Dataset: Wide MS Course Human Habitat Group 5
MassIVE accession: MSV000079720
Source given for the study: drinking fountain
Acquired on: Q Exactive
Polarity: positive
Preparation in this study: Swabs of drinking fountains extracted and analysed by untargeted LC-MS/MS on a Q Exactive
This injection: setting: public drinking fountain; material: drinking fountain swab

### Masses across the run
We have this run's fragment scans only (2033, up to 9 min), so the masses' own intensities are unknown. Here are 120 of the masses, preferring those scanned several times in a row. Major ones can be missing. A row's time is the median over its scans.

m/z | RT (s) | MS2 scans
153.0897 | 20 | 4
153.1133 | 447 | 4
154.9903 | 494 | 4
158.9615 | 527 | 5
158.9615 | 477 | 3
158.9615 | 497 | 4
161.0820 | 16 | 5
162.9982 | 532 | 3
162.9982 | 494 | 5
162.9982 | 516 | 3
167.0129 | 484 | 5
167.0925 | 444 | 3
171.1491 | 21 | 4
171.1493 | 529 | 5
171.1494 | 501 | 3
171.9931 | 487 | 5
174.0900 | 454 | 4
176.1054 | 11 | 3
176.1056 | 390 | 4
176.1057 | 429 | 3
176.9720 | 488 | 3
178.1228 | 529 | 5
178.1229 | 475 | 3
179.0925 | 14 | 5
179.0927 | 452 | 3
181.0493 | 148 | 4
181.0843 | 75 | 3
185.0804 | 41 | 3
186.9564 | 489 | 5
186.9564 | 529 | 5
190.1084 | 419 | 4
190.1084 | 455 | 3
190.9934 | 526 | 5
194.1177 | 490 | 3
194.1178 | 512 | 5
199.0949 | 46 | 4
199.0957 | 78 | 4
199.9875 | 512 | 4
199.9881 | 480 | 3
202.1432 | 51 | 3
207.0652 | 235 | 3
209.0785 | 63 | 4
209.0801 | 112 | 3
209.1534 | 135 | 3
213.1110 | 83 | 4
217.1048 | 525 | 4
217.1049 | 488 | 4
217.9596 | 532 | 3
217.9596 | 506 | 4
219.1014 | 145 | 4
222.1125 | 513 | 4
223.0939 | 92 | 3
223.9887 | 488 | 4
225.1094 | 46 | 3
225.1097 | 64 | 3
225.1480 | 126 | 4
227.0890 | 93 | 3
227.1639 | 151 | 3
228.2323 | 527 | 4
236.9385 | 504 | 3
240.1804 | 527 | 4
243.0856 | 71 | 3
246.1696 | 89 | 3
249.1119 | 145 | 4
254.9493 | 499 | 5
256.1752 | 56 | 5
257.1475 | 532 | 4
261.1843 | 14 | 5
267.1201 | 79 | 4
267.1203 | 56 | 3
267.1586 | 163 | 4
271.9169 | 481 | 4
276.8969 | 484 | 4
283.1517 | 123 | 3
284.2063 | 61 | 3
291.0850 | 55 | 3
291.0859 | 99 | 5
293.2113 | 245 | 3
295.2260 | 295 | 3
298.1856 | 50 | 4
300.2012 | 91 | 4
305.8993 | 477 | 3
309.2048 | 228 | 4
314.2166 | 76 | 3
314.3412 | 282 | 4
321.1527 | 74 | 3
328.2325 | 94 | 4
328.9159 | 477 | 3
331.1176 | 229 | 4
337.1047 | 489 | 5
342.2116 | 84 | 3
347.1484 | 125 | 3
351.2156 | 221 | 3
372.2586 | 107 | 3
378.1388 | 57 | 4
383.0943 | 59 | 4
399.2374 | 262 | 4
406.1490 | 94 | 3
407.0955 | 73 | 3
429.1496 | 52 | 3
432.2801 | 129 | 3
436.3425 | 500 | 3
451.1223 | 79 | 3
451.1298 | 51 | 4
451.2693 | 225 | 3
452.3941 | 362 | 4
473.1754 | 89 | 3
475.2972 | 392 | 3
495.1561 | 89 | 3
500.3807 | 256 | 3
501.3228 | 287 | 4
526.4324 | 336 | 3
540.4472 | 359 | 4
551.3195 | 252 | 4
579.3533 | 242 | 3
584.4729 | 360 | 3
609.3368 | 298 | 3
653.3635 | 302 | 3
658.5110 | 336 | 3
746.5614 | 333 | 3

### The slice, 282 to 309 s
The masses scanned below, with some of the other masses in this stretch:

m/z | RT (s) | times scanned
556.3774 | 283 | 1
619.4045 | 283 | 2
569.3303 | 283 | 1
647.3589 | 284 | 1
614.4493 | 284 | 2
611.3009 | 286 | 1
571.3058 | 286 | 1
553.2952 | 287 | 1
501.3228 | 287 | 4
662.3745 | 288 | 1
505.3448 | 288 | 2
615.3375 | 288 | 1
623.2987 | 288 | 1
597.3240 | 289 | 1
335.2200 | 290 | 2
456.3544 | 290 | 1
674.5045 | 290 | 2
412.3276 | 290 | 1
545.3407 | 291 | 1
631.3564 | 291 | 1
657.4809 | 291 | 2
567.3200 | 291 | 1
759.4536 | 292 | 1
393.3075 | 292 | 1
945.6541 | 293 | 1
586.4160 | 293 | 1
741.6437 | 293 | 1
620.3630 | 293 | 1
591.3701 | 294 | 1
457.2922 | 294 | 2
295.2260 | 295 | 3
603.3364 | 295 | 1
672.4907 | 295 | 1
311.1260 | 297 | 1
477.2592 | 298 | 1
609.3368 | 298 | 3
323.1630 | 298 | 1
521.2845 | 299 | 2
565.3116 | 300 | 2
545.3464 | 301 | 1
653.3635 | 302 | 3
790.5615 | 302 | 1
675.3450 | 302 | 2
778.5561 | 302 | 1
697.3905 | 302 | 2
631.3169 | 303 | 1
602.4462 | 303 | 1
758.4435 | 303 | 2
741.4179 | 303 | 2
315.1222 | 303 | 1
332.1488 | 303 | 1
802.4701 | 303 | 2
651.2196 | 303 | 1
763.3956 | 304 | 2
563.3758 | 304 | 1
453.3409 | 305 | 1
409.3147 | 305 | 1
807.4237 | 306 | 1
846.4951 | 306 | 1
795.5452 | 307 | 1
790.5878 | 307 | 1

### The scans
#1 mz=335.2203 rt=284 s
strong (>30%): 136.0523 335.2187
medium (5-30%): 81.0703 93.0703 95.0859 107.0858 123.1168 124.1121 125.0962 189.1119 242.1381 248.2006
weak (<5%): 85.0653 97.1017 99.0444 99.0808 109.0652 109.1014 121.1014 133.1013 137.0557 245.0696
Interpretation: Tentative composition C20H31O4+. A better scan would help confirm this. (p = 0.84).
Assigned peaks: 81.0703 C6H9+; 85.0653 C5H9O+; 93.0703 C7H9+; 95.0859 C7H11+; 99.0444 C5H7O2+; 99.0808 C6H11O+; 107.0858 C8H11+; 109.1014 C8H13+; 123.1168 C9H15+; 125.0962 C8H13O+; 136.0523 C8H8O2+•; 189.1119 C9H17O4+; 335.2187 C20H31O4+ (precursor)

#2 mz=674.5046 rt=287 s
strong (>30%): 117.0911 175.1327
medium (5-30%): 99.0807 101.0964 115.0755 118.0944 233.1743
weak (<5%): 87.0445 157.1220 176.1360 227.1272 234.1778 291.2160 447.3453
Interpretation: Likely PPG (11), CC(O)COC(C)COC(C)COC(C)COC(C)COC(C)COC(C)COC(C)COC(C)COC(C)COC(C)CO (C33H68O12, [M+NH4]+). (p = 0.71).
Candidates for C33H68O12 [M+NH4]+, with the chance of each: 0.71 PPG (11), CC(O)COC(C)COC(C)COC(C)COC(C)COC(C)COC(C)COC(C)COC(C)COC(C)COC(C)CO; 0.29 not listed
Assigned peaks: 99.0807 C6H11O+; 101.0964 C6H13O+; 115.0755 C6H11O2+; 117.0911 C6H13O2+; 175.1327 C9H19O3+; 233.1743 C12H25O4+

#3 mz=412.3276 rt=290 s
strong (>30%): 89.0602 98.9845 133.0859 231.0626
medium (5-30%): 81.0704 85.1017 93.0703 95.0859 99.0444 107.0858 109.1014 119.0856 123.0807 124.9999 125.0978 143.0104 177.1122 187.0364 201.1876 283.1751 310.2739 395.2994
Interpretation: C20H46NO7+; most likely C20H42O7 as [M+NH4]+. No structure assigned. A better scan would help confirm this. (p = 0.82).
Candidates for C20H42O7 [M+NH4]+, with the chance of each: 0.31 CCCCCCCCOCCOCCOCCOCCOCCOCCO; 0.03 CCCCC(CC)COCCOCCOCCOCCOCCOCCO; 0.66 not listed
Assigned peaks: 81.0704 C6H9+; 85.1017 C6H13+; 89.0602 C4H9O2+; 93.0703 C7H9+; 95.0859 C7H11+; 99.0444 C5H7O2+; 107.0858 C8H11+; 109.1014 C8H13+; 119.0856 C9H11+; 123.0807 C8H11O+; 177.1122 C8H17O4+; 283.1751 C12H27O7+; 310.2739 C19H36NO2+; 395.2994 C20H43O7+ (loss of NH3)

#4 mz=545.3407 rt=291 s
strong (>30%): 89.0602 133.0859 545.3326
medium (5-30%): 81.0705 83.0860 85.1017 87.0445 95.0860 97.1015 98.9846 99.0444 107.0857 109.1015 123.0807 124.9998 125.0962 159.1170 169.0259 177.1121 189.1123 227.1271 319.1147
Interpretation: Fragments with one fitting formula: 159.1170 C12H15+, 125.0962 C8H13O+, 123.0807 C8H11O+, 109.1015 C8H13+, 107.0857 C8H11+, 99.0444 C5H7O2+, 97.1015 C7H13+, 95.0860 C7H11+, 89.0602 C4H9O2+, 87.0445 C4H7O2+, 85.1017 C6H13+, 83.0860 C6H11+, 81.0705 C6H9+. Commonly read as 89.0602 (polyethylene glycol unit), though other structures fit.

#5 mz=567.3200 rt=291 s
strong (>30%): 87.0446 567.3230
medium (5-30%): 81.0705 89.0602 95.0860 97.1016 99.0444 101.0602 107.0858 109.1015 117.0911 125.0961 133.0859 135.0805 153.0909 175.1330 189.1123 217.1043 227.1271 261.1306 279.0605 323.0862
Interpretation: Fragments with one fitting formula: 135.0805 C9H11O+, 125.0961 C8H13O+, 117.0911 C6H13O2+, 109.1015 C8H13+, 107.0858 C8H11+, 101.0602 C5H9O2+, 99.0444 C5H7O2+, 97.1016 C7H13+, 95.0860 C7H11+, 89.0602 C4H9O2+, 87.0446 C4H7O2+, 81.0705 C6H9+. Commonly read as 89.0602 (polyethylene glycol unit), though other structures fit. Tentative formulas, best first: C28H47N4O6S+, score 0.15.

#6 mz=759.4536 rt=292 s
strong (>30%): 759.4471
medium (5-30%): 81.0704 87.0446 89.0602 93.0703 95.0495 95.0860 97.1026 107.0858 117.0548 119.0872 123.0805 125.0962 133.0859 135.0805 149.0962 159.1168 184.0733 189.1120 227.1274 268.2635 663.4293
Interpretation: Fragments with one fitting formula: 159.1168 C12H15+, 149.0962 C10H13O+, 135.0805 C9H11O+, 125.0962 C8H13O+, 123.0805 C8H11O+, 117.0548 C5H9O3+, 107.0858 C8H11+, 95.0860 C7H11+, 95.0495 C6H7O+, 93.0703 C7H9+, 89.0602 C4H9O2+, 87.0446 C4H7O2+, 81.0704 C6H9+. Commonly read as 89.0602 (polyethylene glycol unit), though other structures fit. Tentative formulas, best first: C39H67O14+, score 0.22.

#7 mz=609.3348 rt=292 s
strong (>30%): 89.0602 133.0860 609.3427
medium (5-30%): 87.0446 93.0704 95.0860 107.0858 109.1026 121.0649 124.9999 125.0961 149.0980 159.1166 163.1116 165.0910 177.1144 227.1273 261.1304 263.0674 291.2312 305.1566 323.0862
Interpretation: Fragments with one fitting formula: 163.1116 C11H15O+, 159.1166 C12H15+, 125.0961 C8H13O+, 121.0649 C8H9O+, 107.0858 C8H11+, 95.0860 C7H11+, 93.0704 C7H9+, 89.0602 C4H9O2+, 87.0446 C4H7O2+. Commonly read as 89.0602 (polyethylene glycol unit), though other structures fit.

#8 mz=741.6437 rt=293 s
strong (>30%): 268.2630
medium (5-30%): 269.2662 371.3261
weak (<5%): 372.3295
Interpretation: Tentative composition C42H85N4O6+. (p = 0.81).
Assigned peaks: 268.2630 C17H34NO+; 371.3261 C21H43N2O3+

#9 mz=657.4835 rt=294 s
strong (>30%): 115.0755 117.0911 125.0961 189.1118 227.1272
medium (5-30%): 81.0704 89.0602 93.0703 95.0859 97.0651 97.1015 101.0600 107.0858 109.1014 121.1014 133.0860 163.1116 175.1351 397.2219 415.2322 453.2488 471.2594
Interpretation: Fragments with one fitting formula: 163.1116 C11H15O+, 125.0961 C8H13O+, 121.1014 C9H13+, 117.0911 C6H13O2+, 115.0755 C6H11O2+, 109.1014 C8H13+, 107.0858 C8H11+, 101.0600 C5H9O2+, 97.1015 C7H13+, 97.0651 C6H9O+, 95.0859 C7H11+, 93.0703 C7H9+, 89.0602 C4H9O2+, 81.0704 C6H9+. Commonly read as 89.0602 (polyethylene glycol unit), though other structures fit.

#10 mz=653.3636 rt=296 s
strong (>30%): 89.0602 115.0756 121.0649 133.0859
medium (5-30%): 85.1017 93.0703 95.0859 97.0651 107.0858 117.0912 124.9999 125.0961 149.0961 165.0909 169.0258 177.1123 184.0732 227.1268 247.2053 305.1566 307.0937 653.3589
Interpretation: Fragments with one fitting formula: 149.0961 C10H13O+, 125.0961 C8H13O+, 121.0649 C8H9O+, 117.0912 C6H13O2+, 115.0756 C6H11O2+, 107.0858 C8H11+, 97.0651 C6H9O+, 95.0859 C7H11+, 93.0703 C7H9+, 89.0602 C4H9O2+, 85.1017 C6H13+. Commonly read as 89.0602 (polyethylene glycol unit), though other structures fit. Tentative formulas, best first: C36H54NaO9+, score 0.12.

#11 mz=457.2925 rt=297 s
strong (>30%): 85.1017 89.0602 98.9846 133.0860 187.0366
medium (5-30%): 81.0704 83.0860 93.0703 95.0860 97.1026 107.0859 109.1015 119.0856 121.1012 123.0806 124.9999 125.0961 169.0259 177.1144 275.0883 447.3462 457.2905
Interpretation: Fragments with one fitting formula: 125.0961 C8H13O+, 123.0806 C8H11O+, 121.1012 C9H13+, 119.0856 C9H11+, 109.1015 C8H13+, 107.0859 C8H11+, 95.0860 C7H11+, 93.0703 C7H9+, 89.0602 C4H9O2+, 85.1017 C6H13+, 83.0860 C6H11+, 81.0704 C6H9+. Commonly read as 89.0602 (polyethylene glycol unit), though other structures fit. Tentative formulas, best first: C21H46O8P+, score 0.10.

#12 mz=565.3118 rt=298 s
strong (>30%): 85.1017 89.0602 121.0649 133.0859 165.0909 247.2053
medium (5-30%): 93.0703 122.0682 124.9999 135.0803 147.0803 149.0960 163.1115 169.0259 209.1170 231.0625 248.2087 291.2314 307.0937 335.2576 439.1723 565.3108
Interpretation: C27H50O10P+; most likely C27H49O10P as [M+H]+. No structure assigned. (p = 0.71).
Candidates for C27H49O10P [M+H]+, with the chance of each: 0.37 CCCCCCCCCc1ccc(OCCOCCOCCOCCOCCOCCOP(=O)(O)O)cc1; 0.12 CCCCCCCCCc1ccccc1OCCOCCOCCOCCOCCOCCOP(=O)(O)O; 0.04 CC(C)CC(C)CC(C)c1ccccc1OCCOCCOCCOCCOCCOCCOP(=O)(O)O; 0.47 not listed
Assigned peaks: 85.1017 C6H13+; 89.0602 C4H9O2+; 93.0703 C7H9+; 121.0649 C8H9O+; 124.9999 C2H6O4P+; 135.0803 C9H11O+; 147.0803 C10H11O+; 149.0960 C10H13O+; 163.1115 C11H15O+; 165.0909 C10H13O2+; 169.0259 C4H10O5P+; 209.1170 C12H17O3+; 231.0625 C6H16O7P+; 247.2053 C17H27O+; 291.2314 C19H31O2+; 307.0937 C12H20O7P+; 335.2576 C21H35O3+; 439.1723 C18H32O10P+; 565.3108 C27H50O10P+ (precursor)

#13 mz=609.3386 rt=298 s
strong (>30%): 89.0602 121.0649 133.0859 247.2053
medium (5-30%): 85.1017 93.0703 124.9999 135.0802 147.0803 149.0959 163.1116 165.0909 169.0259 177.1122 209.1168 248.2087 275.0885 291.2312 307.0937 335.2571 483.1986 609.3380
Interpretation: Fragments with one fitting formula: 163.1116 C11H15O+, 149.0959 C10H13O+, 135.0802 C9H11O+, 121.0649 C8H9O+, 93.0703 C7H9+, 89.0602 C4H9O2+, 85.1017 C6H13+. Commonly read as 89.0602 (polyethylene glycol unit), though other structures fit. Tentative formulas, best first: C29H54O11P+, score 0.28; C34H50NaO8+, score 0.10.

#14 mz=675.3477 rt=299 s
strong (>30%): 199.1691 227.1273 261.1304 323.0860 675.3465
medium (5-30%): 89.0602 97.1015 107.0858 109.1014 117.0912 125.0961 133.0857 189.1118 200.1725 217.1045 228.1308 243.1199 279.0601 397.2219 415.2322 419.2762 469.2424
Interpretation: Tentative composition C31H57NaO12P+. This ion alone may not settle the call. (p = 0.63).
Assigned peaks: 89.0602 C4H9O2+; 97.1015 C7H13+; 107.0858 C8H11+; 109.1014 C8H13+; 117.0912 C6H13O2+; 125.0961 C8H13O+; 189.1118 C9H17O4+; 199.1691 C12H23O2+; 217.1045 C8H18NaO5+; 227.1273 C12H19O4+; 243.1199 C10H20NaO5+; 261.1304 C10H22NaO6+; 279.0601 C8H17NaO7P+; 397.2219 C21H33O7+; 415.2322 C21H35O8+; 419.2762 C23H40NaO5+; 675.3465 C31H57NaO12P+ (precursor)

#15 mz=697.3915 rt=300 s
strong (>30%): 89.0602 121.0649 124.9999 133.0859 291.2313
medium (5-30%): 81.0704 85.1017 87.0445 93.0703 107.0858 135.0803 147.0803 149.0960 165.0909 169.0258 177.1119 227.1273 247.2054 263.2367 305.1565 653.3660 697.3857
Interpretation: Fragments with one fitting formula: 149.0960 C10H13O+, 135.0803 C9H11O+, 121.0649 C8H9O+, 107.0858 C8H11+, 93.0703 C7H9+, 89.0602 C4H9O2+, 87.0445 C4H7O2+, 85.1017 C6H13+, 81.0704 C6H9+. Commonly read as 89.0602 (polyethylene glycol unit), though other structures fit. Tentative formulas, best first: C38H58NaO10+, score 0.22.

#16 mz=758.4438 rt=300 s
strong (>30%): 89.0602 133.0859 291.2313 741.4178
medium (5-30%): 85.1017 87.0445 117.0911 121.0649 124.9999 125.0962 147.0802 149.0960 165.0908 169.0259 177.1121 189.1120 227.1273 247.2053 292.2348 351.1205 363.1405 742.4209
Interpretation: [M+NH4]+ of C35H65O14P; a weak lead is CCCCCCCCCc1ccc(OCCOCCOCCOCCOCCOCCOCCOCCOCCOCCOP(=O)(O)O)cc1 or something close to it. (p = 0.51).
Candidates for C35H65O14P [M+NH4]+, with the chance of each: 0.34 CCCCCCCCCc1ccc(OCCOCCOCCOCCOCCOCCOCCOCCOCCOCCOP(=O)(O)O)cc1; 0.15 CCCCCCCCCc1ccccc1OCCOCCOCCOCCOCCOCCOCCOCCOCCOCCOP(=O)(O)O; 0.51 not listed
Assigned peaks: 85.1017 C6H13+; 87.0445 C4H7O2+; 89.0602 C4H9O2+; 117.0911 C6H13O2+; 121.0649 C8H9O+; 124.9999 C2H6O4P+; 125.0962 C8H13O+; 147.0802 C10H11O+; 149.0960 C10H13O+; 165.0908 C10H13O2+; 169.0259 C4H10O5P+; 177.1121 C8H17O4+; 189.1120 C9H17O4+; 227.1273 C12H19O4+; 247.2053 C17H27O+; 291.2313 C19H31O2+; 351.1205 C14H24O8P+; 363.1405 C12H28O10P+; 741.4178 C35H66O14P+ (loss of NH3)

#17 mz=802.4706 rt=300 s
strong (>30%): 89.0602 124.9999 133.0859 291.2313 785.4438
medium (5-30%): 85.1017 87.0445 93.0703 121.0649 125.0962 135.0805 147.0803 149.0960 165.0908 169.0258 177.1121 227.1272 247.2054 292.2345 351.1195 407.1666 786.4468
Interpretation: Mass differences fit NH3 to 785.4438. Fragments with one fitting formula: 149.0960 C10H13O+, 135.0805 C9H11O+, 125.0962 C8H13O+, 121.0649 C8H9O+, 93.0703 C7H9+, 89.0602 C4H9O2+, 87.0445 C4H7O2+, 85.1017 C6H13+. Commonly read as 89.0602 (polyethylene glycol unit), though other structures fit.

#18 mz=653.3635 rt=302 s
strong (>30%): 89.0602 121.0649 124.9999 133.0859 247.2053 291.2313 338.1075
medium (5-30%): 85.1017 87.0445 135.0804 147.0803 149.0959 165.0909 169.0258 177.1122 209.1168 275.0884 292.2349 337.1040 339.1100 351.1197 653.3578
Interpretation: Tentative composition C31H58O12P+. A better scan would help confirm this. (p = 0.62).
Candidates for C31H57O12P [M+H]+, with the chance of each: 0.18 CCCCCCCCCc1ccc(OCCOCCOCCOCCOCCOCCOCCOCCOP(=O)(O)O)cc1; 0.05 CCCCCCCCCc1ccccc1OCCOCCOCCOCCOCCOCCOCCOCCOP(=O)(O)O; 0.77 not listed
Assigned peaks: 85.1017 C6H13+; 87.0445 C4H7O2+; 89.0602 C4H9O2+; 121.0649 C8H9O+; 124.9999 C2H6O4P+; 135.0804 C9H11O+; 147.0803 C10H11O+; 149.0959 C10H13O+; 165.0909 C10H13O2+; 169.0258 C4H10O5P+; 177.1122 C8H17O4+; 209.1168 C12H17O3+; 247.2053 C17H27O+; 275.0884 C8H20O8P+; 291.2313 C19H31O2+; 337.1040 C13H22O8P+; 351.1197 C14H24O8P+

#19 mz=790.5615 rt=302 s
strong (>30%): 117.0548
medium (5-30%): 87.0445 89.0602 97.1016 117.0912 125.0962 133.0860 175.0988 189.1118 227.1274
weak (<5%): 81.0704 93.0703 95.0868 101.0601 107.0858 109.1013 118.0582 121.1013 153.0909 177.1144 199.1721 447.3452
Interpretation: Fragments with one fitting formula: 125.0962 C8H13O+, 117.0912 C6H13O2+, 117.0548 C5H9O3+, 97.1016 C7H13+, 89.0602 C4H9O2+, 87.0445 C4H7O2+. Commonly read as 89.0602 (polyethylene glycol unit), though other structures fit.

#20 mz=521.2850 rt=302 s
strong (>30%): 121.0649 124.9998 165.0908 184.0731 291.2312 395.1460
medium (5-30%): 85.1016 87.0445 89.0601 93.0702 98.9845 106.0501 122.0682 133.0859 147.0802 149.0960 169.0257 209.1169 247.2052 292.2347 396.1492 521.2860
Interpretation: Fragments with one fitting formula: 149.0960 C10H13O+, 121.0649 C8H9O+, 106.0501 C3H8NO3+, 93.0702 C7H9+, 89.0601 C4H9O2+, 87.0445 C4H7O2+, 85.1016 C6H13+. Commonly read as 89.0601 (polyethylene glycol unit), though other structures fit.

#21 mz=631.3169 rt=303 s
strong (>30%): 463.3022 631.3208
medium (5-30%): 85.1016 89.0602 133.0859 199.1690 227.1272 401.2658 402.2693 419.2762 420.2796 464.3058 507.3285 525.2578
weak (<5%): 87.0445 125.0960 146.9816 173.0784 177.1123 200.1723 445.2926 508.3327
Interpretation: Fragments with one fitting formula: 125.0960 C8H13O+, 89.0602 C4H9O2+, 87.0445 C4H7O2+, 85.1016 C6H13+. Commonly read as 89.0602 (polyethylene glycol unit), though other structures fit.

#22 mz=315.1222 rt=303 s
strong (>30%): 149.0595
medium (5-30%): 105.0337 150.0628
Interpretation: [M+H]+ of C18H18O5; probably Diethylene glycol dibenzoate, O=C(OCCOCCOC(=O)c1ccccc1)c1ccccc1 or a near isomer. (p = 0.89).
Candidates for C18H18O5 [M+H]+, with the chance of each: 0.42 Diethylene glycol dibenzoate, O=C(OCCOCCOC(=O)c1ccccc1)c1ccccc1; 0.58 not listed
Assigned peaks: 105.0337 C7H5O+; 149.0595 C9H9O2+

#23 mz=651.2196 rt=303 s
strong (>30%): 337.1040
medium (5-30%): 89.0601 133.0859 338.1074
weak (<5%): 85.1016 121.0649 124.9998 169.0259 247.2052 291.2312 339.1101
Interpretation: Comes out with scan 22, and the two masses fit one molecule, C18H18O5, as [M+H]+ there and [2M+Na]+ here. The ion is then C36H36NaO10+.
Assigned peaks: 337.1040 C18H18NaO5+

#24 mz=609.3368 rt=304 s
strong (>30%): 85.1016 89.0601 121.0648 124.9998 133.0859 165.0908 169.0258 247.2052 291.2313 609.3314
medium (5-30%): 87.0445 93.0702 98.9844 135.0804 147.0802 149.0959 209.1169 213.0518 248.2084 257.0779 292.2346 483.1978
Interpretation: Fragments with one fitting formula: 149.0959 C10H13O+, 135.0804 C9H11O+, 121.0648 C8H9O+, 93.0702 C7H9+, 89.0601 C4H9O2+, 87.0445 C4H7O2+, 85.1016 C6H13+. Commonly read as 89.0601 (polyethylene glycol unit), though other structures fit.

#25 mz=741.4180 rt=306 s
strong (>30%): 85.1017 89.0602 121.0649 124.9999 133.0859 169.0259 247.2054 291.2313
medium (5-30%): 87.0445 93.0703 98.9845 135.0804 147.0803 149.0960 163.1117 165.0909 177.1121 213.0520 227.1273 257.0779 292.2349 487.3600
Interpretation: Comes out with scan 16, and together they fit one molecule, C35H65O14P, as [M+NH4]+ there and [M+H]+ here. The ion is then C35H66O14P+.
Candidates for C35H65O14P [M+H]+, with the chance of each: 0.47 CCCCCCCCCc1ccc(OCCOCCOCCOCCOCCOCCOCCOCCOCCOCCOP(=O)(O)O)cc1; 0.05 CCCCCCCCCc1ccccc1OCCOCCOCCOCCOCCOCCOCCOCCOCCOCCOP(=O)(O)O; 0.48 not listed
Assigned peaks: 85.1017 C6H13+; 87.0445 C4H7O2+; 89.0602 C4H9O2+; 93.0703 C7H9+; 98.9845 H4O4P+; 121.0649 C8H9O+; 124.9999 C2H6O4P+; 135.0804 C9H11O+; 147.0803 C10H11O+; 149.0960 C10H13O+; 163.1117 C11H15O+; 165.0909 C10H13O2+; 169.0259 C4H10O5P+; 177.1121 C8H17O4+; 213.0520 C6H14O6P+; 227.1273 C12H19O4+; 247.2054 C17H27O+; 257.0779 C8H18O7P+; 291.2313 C19H31O2+

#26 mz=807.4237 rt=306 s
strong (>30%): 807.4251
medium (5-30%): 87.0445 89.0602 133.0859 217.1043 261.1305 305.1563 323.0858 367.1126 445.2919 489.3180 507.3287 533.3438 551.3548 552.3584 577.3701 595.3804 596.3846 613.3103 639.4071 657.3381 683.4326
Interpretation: Fragments with one fitting formula: 89.0602 C4H9O2+, 87.0445 C4H7O2+. Commonly read as 89.0602 (polyethylene glycol unit), though other structures fit.

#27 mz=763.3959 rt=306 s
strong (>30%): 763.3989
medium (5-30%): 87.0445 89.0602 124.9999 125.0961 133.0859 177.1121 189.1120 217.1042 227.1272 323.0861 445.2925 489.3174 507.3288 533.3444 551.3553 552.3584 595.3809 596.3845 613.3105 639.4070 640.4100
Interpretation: Tentative composition C35H65NaO14P+. This ion alone may not settle the call. (p = 0.68).
Assigned peaks: 87.0445 C4H7O2+; 89.0602 C4H9O2+; 125.0961 C8H13O+; 177.1121 C8H17O4+; 189.1120 C9H17O4+; 217.1042 C8H18NaO5+; 227.1272 C12H19O4+; 507.3288 C27H48NaO7+; 595.3809 C31H56NaO9+; 613.3105 C29H51NaO10P+; 639.4070 C33H60NaO10+; 763.3989 C35H65NaO14P+ (precursor)

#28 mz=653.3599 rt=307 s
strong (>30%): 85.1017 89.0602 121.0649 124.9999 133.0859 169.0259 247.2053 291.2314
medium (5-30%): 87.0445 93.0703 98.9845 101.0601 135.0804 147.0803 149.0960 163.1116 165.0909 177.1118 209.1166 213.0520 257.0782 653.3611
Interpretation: Fragments with one fitting formula: 163.1116 C11H15O+, 149.0960 C10H13O+, 135.0804 C9H11O+, 121.0649 C8H9O+, 101.0601 C5H9O2+, 93.0703 C7H9+, 89.0602 C4H9O2+, 87.0445 C4H7O2+, 85.1017 C6H13+. Commonly read as 89.0602 (polyethylene glycol unit), though other structures fit.

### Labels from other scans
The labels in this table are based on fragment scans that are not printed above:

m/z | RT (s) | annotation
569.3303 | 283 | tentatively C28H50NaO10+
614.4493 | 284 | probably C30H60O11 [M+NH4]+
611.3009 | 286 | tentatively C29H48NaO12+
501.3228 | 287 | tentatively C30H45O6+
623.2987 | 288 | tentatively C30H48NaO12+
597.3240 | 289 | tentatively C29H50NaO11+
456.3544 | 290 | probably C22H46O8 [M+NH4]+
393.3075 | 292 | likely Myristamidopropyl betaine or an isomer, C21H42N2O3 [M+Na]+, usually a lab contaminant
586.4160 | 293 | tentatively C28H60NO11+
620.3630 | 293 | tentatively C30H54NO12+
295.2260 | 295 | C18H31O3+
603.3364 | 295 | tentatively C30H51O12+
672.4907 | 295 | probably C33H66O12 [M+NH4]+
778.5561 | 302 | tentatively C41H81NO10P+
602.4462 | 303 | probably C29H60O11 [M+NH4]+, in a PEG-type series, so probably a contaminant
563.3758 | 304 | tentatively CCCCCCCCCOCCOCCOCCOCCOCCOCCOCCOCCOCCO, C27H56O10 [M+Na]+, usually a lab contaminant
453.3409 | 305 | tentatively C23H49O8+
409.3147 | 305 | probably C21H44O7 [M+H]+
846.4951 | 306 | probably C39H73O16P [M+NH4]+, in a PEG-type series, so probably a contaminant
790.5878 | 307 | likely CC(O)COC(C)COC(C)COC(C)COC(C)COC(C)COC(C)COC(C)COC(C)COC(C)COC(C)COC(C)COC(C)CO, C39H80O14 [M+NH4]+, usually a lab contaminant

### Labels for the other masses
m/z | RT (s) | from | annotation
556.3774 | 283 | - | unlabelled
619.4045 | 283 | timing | probably [M+Na]+ of the molecule that gives 614.4493 (C30H60O11)
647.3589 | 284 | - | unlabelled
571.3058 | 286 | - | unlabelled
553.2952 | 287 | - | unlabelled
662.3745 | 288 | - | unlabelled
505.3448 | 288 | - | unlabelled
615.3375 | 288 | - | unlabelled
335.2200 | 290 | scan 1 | tentatively C20H31O4+
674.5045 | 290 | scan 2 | likely PPG (11), C33H68O12 [M+NH4]+, usually a lab contaminant
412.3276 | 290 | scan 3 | probably C20H42O7 [M+NH4]+
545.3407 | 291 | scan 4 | unlabelled
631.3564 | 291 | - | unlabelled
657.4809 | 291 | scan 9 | unlabelled
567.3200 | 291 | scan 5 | unlabelled
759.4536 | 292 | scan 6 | unlabelled
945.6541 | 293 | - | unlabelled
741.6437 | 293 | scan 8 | tentatively C42H85N4O6+
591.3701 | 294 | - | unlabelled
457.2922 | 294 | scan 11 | unlabelled
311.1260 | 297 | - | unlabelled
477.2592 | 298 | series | probably a PEG-type polymer or detergent, in a series 44.026 Da apart in neutral mass
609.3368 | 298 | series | probably a PEG-type polymer or detergent, in a series 44.026 Da apart in neutral mass
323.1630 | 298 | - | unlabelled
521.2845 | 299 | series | probably a PEG-type polymer or detergent, in a series 44.026 Da apart in neutral mass
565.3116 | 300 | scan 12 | probably C27H49O10P [M+H]+, in a PEG-type series, so probably a contaminant
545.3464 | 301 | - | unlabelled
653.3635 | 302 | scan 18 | tentatively C31H58O12P+, in a PEG-type series, so probably a contaminant
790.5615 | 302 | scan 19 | unlabelled
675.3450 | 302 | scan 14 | tentatively C31H57NaO12P+, in a PEG-type series, so probably a contaminant
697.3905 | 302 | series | probably a PEG-type polymer or detergent, in a series 44.026 Da apart in neutral mass
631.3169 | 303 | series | probably a PEG-type polymer or detergent, in a series 44.026 Da apart in neutral mass
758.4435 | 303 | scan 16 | tentatively CCCCCCCCCc1ccc(OCCOCCOCCOCCOCCOCCOCCOCCOCCOCCOP(=O)(O)O)cc1 or an isomer, C35H65O14P [M+NH4]+, usually a lab contaminant
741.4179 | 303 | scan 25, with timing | probably [M+H]+ of the molecule that gives 758.4435 (C35H65O14P), usually a lab contaminant
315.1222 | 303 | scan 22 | likely Diethylene glycol dibenzoate or an isomer, C18H18O5 [M+H]+, usually a lab contaminant
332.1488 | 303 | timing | probably [M+NH4]+ of the molecule that gives 315.1222 (likely Diethylene glycol dibenzoate or an isomer), usually a lab contaminant
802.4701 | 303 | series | probably a PEG-type polymer or detergent, in a series 44.026 Da apart in neutral mass
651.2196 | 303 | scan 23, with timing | probably [2M+Na]+ of the molecule that gives 315.1222 (likely Diethylene glycol dibenzoate or an isomer), usually a lab contaminant
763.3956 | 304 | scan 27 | tentatively C35H65NaO14P+, in a PEG-type series, so probably a contaminant
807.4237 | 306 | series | probably a PEG-type polymer or detergent, in a series 44.026 Da apart in neutral mass
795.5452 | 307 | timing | probably [M+Na]+ of the molecule that gives 790.5878 (C39H80O14), usually a lab contaminant

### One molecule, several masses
- At 284 s, 2 masses probably come from one molecule, C30H60O11: 614.4493 [M+NH4]+ and 619.4045 [M+Na]+.
- At 303 s, 2 masses probably come from one molecule, tentatively CCCCCCCCCc1ccc(OCCOCCOCCOCCOCCOCCOCCOCCOCCOCCOP(=O)(O)O)cc1 or an isomer (C35H65O14P), usually a lab contaminant: 758.4435 [M+NH4]+ and 741.4179 [M+H]+.
- At 303 s, 3 masses probably come from one molecule, likely Diethylene glycol dibenzoate or an isomer (C18H18O5), usually a lab contaminant: 315.1222 [M+H]+, 332.1488 [M+NH4]+ and 651.2196 [2M+Na]+.
- At 307 s, 2 masses probably come from one molecule, likely CC(O)COC(C)COC(C)COC(C)COC(C)COC(C)COC(C)COC(C)COC(C)COC(C)COC(C)COC(C)COC(C)CO (C39H80O14), usually a lab contaminant: 790.5878 [M+NH4]+ and 795.5452 [M+Na]+.